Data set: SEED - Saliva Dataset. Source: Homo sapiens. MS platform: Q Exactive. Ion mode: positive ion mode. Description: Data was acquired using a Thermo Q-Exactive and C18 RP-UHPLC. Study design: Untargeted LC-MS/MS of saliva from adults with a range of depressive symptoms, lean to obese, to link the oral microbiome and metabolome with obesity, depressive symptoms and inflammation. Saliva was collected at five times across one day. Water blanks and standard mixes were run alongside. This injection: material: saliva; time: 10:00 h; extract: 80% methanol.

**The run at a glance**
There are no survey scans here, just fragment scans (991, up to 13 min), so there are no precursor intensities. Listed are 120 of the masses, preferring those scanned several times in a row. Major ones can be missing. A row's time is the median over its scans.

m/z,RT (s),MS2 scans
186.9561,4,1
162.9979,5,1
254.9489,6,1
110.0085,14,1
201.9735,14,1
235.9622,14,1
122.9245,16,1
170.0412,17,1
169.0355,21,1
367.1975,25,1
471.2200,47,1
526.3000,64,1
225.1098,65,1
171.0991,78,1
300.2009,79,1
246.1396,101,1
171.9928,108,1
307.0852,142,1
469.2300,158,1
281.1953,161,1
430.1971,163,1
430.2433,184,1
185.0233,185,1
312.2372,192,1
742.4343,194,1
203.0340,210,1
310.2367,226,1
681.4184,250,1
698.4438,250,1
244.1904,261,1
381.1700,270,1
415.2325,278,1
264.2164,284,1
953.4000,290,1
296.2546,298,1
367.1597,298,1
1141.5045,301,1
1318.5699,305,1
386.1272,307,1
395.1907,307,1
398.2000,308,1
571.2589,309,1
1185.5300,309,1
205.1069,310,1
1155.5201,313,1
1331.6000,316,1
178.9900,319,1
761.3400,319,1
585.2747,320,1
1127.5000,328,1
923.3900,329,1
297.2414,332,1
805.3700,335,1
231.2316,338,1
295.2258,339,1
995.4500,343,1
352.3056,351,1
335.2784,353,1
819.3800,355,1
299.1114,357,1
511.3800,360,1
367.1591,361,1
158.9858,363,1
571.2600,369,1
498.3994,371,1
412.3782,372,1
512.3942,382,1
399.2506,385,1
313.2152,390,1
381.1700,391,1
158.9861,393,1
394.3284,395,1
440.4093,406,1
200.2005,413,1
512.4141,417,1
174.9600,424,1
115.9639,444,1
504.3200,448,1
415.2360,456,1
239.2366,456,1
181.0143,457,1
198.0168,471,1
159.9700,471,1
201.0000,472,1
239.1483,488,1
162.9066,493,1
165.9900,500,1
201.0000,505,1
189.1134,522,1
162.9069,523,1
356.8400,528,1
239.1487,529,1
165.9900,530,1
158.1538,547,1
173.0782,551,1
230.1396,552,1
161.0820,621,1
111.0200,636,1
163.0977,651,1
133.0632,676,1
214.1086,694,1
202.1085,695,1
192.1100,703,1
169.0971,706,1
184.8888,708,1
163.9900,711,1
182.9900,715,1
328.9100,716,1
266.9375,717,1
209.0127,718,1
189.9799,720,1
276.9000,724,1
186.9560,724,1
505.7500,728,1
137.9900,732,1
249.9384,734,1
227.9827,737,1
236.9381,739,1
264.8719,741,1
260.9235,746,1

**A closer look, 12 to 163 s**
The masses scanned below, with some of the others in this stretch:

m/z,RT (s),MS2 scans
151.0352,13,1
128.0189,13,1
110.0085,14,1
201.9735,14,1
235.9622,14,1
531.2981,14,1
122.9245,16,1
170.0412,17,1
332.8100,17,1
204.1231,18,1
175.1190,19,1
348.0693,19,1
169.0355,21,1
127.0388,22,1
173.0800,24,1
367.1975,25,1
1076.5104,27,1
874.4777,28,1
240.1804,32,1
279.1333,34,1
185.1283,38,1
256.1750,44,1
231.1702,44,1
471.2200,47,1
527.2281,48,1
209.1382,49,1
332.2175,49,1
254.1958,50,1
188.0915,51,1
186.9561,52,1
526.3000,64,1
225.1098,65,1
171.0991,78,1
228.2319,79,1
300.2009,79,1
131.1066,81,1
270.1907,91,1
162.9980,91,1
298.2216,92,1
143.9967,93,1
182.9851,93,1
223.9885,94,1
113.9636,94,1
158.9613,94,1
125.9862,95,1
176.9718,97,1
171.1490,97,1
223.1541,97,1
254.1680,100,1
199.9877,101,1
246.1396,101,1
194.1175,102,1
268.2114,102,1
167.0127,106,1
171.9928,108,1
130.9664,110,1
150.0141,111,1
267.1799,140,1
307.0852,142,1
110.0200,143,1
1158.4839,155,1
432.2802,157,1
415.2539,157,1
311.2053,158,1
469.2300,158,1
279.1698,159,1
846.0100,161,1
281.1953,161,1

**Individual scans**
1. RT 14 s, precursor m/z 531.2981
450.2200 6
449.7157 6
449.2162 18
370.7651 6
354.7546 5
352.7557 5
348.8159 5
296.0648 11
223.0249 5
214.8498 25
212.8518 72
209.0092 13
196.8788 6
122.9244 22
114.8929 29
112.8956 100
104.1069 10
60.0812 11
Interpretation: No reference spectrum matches. No confident formula. Small ions: 104.1069 C5H14NO+, 60.0812 C3H10N+.

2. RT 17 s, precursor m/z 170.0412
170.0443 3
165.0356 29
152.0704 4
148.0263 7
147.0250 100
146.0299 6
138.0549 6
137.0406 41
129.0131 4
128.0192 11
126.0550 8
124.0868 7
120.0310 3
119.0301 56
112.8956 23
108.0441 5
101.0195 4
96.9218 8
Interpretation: Best ion formula, uncertain: C5H9NNaO4+. This ion alone may not settle the call. Some main peaks are unassigned, so the spectrum may be mixed.

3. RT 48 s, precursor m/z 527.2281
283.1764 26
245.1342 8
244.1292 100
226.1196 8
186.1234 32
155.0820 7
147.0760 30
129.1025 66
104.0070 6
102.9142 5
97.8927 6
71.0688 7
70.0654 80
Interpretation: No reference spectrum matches. Ranked ion formulas (unconfirmed): C30H31N4O5+ 0.09. Small ions: 147.0760 C5H11N2O3+, 129.1025 C6H13N2O+, 70.0654 C4H8N+. Commonly read as 70.0654 (proline immonium), though other structures fit.

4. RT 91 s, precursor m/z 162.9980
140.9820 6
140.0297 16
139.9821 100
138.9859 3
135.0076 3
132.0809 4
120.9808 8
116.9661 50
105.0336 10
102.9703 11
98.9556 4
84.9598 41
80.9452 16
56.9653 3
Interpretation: Likely inorganic or metal-containing ion. This scan alone may not settle the call. (p = 0.78)

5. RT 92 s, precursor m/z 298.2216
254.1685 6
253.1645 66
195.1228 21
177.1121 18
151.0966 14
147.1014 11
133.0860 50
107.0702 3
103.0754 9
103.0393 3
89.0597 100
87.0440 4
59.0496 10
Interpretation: Best ion formula, uncertain: C13H32NO6+. (p = 0.61).
Peak assignments:
253.1645 C11H25O6+
195.1228 C8H19O5+
151.0966 C6H15O4+
147.1014 C7H15O3+
133.0860 C6H13O3+
103.0754 C5H11O2+
89.0597 C4H9O2+
59.0496 C3H7O+

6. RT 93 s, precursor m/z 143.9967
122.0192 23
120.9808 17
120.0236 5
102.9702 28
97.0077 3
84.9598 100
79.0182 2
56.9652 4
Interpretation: Likely inorganic or metal-containing ion. (p = 0.80)

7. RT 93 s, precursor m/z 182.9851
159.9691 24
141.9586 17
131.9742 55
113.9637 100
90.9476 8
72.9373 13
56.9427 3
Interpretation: Likely inorganic or metal-containing ion. (p = 0.80)

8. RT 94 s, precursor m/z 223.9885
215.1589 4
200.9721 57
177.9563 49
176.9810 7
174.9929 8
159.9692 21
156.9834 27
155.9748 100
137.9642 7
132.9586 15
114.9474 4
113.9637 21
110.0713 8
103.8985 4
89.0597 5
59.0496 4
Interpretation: Likely inorganic or metal-containing ion. (p = 0.80)

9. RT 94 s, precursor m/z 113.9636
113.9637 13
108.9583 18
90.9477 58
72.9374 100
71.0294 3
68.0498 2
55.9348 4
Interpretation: Reads as iron adduct ion (FeC2H4NO+). (p = 0.97)

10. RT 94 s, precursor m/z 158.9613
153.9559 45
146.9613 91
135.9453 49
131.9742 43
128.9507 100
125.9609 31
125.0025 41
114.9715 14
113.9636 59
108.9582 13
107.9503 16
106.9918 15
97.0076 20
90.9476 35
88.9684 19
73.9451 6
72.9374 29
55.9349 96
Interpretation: Likely salt cluster ion. (p = 0.80)

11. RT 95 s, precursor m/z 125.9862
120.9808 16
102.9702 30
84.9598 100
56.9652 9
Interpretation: Reads as calcium adduct ion (CaC3H4NO2+). (p = 0.65)

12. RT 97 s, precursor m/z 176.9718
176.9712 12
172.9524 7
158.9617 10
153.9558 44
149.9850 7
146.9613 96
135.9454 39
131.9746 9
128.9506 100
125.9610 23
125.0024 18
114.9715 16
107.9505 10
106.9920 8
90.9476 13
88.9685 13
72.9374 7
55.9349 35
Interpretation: Likely inorganic or metal-containing ion. (p = 0.80)

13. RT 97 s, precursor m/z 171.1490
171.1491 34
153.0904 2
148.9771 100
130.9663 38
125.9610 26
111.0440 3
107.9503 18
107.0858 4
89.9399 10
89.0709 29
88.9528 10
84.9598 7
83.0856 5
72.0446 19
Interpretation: Best ion formula, uncertain: C9H19N2O+. Some main peaks are unassigned, so the spectrum may be mixed.

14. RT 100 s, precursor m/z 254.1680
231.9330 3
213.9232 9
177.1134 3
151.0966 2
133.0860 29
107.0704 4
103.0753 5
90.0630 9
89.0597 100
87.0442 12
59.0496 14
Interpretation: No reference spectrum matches. No confident formula.

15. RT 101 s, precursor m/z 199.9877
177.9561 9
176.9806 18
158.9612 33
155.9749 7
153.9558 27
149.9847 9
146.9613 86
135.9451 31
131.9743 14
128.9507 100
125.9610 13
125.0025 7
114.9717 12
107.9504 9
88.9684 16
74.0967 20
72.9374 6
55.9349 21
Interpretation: Likely inorganic or metal-containing ion. (p = 0.80)

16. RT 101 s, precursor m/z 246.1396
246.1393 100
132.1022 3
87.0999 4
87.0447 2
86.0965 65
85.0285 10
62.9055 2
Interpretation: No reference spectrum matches. No confident formula.

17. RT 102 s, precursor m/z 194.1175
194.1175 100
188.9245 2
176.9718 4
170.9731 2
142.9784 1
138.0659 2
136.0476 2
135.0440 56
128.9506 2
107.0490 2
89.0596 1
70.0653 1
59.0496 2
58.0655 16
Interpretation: Tentatively (4-carboxyphenyl)methyl-trimethylazanium, C[N+](C)(C)Cc1ccc(C(=O)O)cc1 (C11H16NO2, [M]+). (p = 0.56).
Chance of each structure for C11H16NO2 [M]+:
(4-carboxyphenyl)methyl-trimethylazanium, C[N+](C)(C)Cc1ccc(C(=O)O)cc1: 56%
(3-carboxyphenyl)methyl-trimethylazanium, C[N+](C)(C)Cc1cccc(C(=O)O)c1: 6%
not listed: 38%
Peak assignments:
194.1175 C11H16NO2+ precursor
135.0440 C8H7O2+
58.0655 C3H8N+

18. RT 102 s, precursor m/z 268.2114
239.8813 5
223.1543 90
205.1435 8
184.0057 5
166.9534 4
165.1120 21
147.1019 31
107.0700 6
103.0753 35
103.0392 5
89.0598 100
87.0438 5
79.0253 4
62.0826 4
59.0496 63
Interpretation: Best ion formula, uncertain: C12H30NO5+. The call may need more than this one scan. (p = 0.60).
Peak assignments:
223.1543 C10H23O5+
205.1435 C10H21O4+
165.1120 C7H17O4+
147.1019 C7H15O3+
107.0700 C4H11O3+
103.0753 C5H11O2+
103.0392 C4H7O3+
89.0598 C4H9O2+
87.0438 C4H7O2+
59.0496 C3H7O+

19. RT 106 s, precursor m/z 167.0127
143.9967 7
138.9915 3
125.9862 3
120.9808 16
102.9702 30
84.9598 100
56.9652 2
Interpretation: Likely inorganic or metal-containing ion. (p = 0.80)

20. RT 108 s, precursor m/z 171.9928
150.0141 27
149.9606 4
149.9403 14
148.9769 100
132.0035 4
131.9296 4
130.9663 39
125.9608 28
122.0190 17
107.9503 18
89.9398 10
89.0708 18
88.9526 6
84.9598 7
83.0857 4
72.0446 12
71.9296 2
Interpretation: Likely inorganic or metal-containing ion. (p = 0.80)

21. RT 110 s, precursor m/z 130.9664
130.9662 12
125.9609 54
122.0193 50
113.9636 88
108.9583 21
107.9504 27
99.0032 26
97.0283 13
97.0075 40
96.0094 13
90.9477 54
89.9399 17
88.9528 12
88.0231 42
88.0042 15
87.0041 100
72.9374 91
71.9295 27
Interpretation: Reads as iron adduct ion (FeC2H5NO2+). (p = 0.97)

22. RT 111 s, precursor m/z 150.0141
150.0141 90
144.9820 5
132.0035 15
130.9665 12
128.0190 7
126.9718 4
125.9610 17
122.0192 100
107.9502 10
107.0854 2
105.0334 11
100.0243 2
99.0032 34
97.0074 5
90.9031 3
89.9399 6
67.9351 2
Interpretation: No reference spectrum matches. No confident formula. Precursor loses H2O to 132.0035, CO to 122.0192.

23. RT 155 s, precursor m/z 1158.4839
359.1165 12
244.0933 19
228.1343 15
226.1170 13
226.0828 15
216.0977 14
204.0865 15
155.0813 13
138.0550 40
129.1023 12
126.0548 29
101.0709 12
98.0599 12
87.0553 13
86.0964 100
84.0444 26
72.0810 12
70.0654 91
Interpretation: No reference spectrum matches. No confident formula. Small ions: 138.0550 C7H8NO2+, 129.1023 C6H13N2O+, 101.0709 C4H9N2O+, 98.0599 C5H8NO+, 87.0553 C3H7N2O+, 86.0964 C5H12N+, 84.0444 C4H6NO+, 72.0810 C4H10N+, 70.0654 C4H8N+. Commonly read as 86.0964 (leucine or isoleucine immonium), 84.0444 (glutamate or glutamine fragment), 70.0654 (proline immonium), though other structures fit.

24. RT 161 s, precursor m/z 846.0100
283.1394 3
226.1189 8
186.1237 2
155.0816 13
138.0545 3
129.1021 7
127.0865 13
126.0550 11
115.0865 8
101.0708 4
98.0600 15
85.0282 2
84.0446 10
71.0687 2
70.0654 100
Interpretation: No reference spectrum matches. No confident formula. Small ions: 155.0816 C7H11N2O2+, 127.0865 C6H11N2O+, 126.0550 C6H8NO2+, 115.0865 C5H11N2O+, 98.0600 C5H8NO+, 84.0446 C4H6NO+, 70.0654 C4H8N+. Commonly read as 70.0654 (proline immonium), though other structures fit.

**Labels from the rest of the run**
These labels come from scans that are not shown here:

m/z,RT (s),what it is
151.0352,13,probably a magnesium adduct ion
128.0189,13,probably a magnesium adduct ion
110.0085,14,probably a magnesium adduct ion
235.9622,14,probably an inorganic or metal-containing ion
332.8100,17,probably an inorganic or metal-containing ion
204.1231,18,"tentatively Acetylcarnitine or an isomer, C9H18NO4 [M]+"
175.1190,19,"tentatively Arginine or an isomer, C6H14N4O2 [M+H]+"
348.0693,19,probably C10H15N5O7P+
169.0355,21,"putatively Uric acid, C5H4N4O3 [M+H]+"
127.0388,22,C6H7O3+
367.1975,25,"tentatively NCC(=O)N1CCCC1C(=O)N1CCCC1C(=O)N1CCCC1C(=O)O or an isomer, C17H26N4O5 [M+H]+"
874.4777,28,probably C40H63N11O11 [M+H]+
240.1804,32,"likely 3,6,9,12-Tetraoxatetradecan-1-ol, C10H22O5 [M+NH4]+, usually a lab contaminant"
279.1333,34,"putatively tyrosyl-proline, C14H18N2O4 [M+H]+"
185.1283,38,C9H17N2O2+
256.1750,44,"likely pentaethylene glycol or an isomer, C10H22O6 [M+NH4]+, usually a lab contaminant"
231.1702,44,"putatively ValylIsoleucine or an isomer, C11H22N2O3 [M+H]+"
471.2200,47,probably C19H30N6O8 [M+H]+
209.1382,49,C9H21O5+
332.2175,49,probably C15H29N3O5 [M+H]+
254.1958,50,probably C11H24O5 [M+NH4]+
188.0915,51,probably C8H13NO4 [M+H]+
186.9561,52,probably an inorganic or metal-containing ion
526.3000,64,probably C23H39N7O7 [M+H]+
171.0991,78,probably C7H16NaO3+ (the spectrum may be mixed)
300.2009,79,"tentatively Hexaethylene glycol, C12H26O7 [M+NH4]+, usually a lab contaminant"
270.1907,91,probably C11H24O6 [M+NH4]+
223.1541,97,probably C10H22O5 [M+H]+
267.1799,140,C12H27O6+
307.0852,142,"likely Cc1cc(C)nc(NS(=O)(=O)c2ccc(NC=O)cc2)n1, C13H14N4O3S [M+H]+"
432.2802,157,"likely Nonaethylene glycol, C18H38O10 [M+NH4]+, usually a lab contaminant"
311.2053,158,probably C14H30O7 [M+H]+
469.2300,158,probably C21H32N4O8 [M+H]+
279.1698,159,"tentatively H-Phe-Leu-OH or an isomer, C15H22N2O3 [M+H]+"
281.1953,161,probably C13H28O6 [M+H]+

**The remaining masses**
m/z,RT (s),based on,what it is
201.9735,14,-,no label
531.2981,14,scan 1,no label
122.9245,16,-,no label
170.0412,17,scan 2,tentatively C5H9NNaO4+ (the spectrum may be mixed)
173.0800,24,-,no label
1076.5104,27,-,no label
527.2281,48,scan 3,no label
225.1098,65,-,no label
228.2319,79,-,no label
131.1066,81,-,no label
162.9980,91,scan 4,probably an inorganic or metal-containing ion
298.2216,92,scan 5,tentatively C13H32NO6+
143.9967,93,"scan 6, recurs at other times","probably an inorganic or metal-containing ion (perhaps background, or a peak's tail)"
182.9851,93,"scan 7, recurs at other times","probably an inorganic or metal-containing ion (perhaps background, or a peak's tail)"
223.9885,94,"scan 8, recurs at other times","probably an inorganic or metal-containing ion (perhaps background, or a peak's tail)"
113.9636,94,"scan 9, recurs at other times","probably an iron adduct ion (perhaps background, or a peak's tail)"
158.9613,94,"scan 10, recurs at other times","probably a salt cluster ion (perhaps background, or a peak's tail)"
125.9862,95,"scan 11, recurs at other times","probably a calcium adduct ion (perhaps background, or a peak's tail)"
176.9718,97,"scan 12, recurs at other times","probably an inorganic or metal-containing ion (perhaps background, or a peak's tail)"
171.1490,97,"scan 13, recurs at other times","tentatively C9H19N2O+ (the spectrum may be mixed) (perhaps background, or a peak's tail)"
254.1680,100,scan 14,no label
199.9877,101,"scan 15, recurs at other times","probably an inorganic or metal-containing ion (perhaps background, or a peak's tail)"
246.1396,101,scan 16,no label
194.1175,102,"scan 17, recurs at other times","tentatively (4-carboxyphenyl)methyl-trimethylazanium, C11H16NO2 [M]+, usually a lab contaminant (perhaps background, or a peak's tail)"
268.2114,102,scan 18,tentatively C12H30NO5+
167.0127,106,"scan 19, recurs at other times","probably an inorganic or metal-containing ion (perhaps background, or a peak's tail)"
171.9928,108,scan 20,probably an inorganic or metal-containing ion
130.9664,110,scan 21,probably an iron adduct ion
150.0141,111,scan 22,no label
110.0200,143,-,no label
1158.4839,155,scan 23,no label
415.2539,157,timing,"probably [M+H]+ of the molecule that gives 432.2802 (likely Nonaethylene glycol), usually a lab contaminant"
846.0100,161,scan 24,no label

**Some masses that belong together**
- At 157 s, 2 masses probably come from one molecule, likely Nonaethylene glycol (C18H38O10), usually a lab contaminant: 432.2802 [M+NH4]+ and 415.2539 [M+H]+.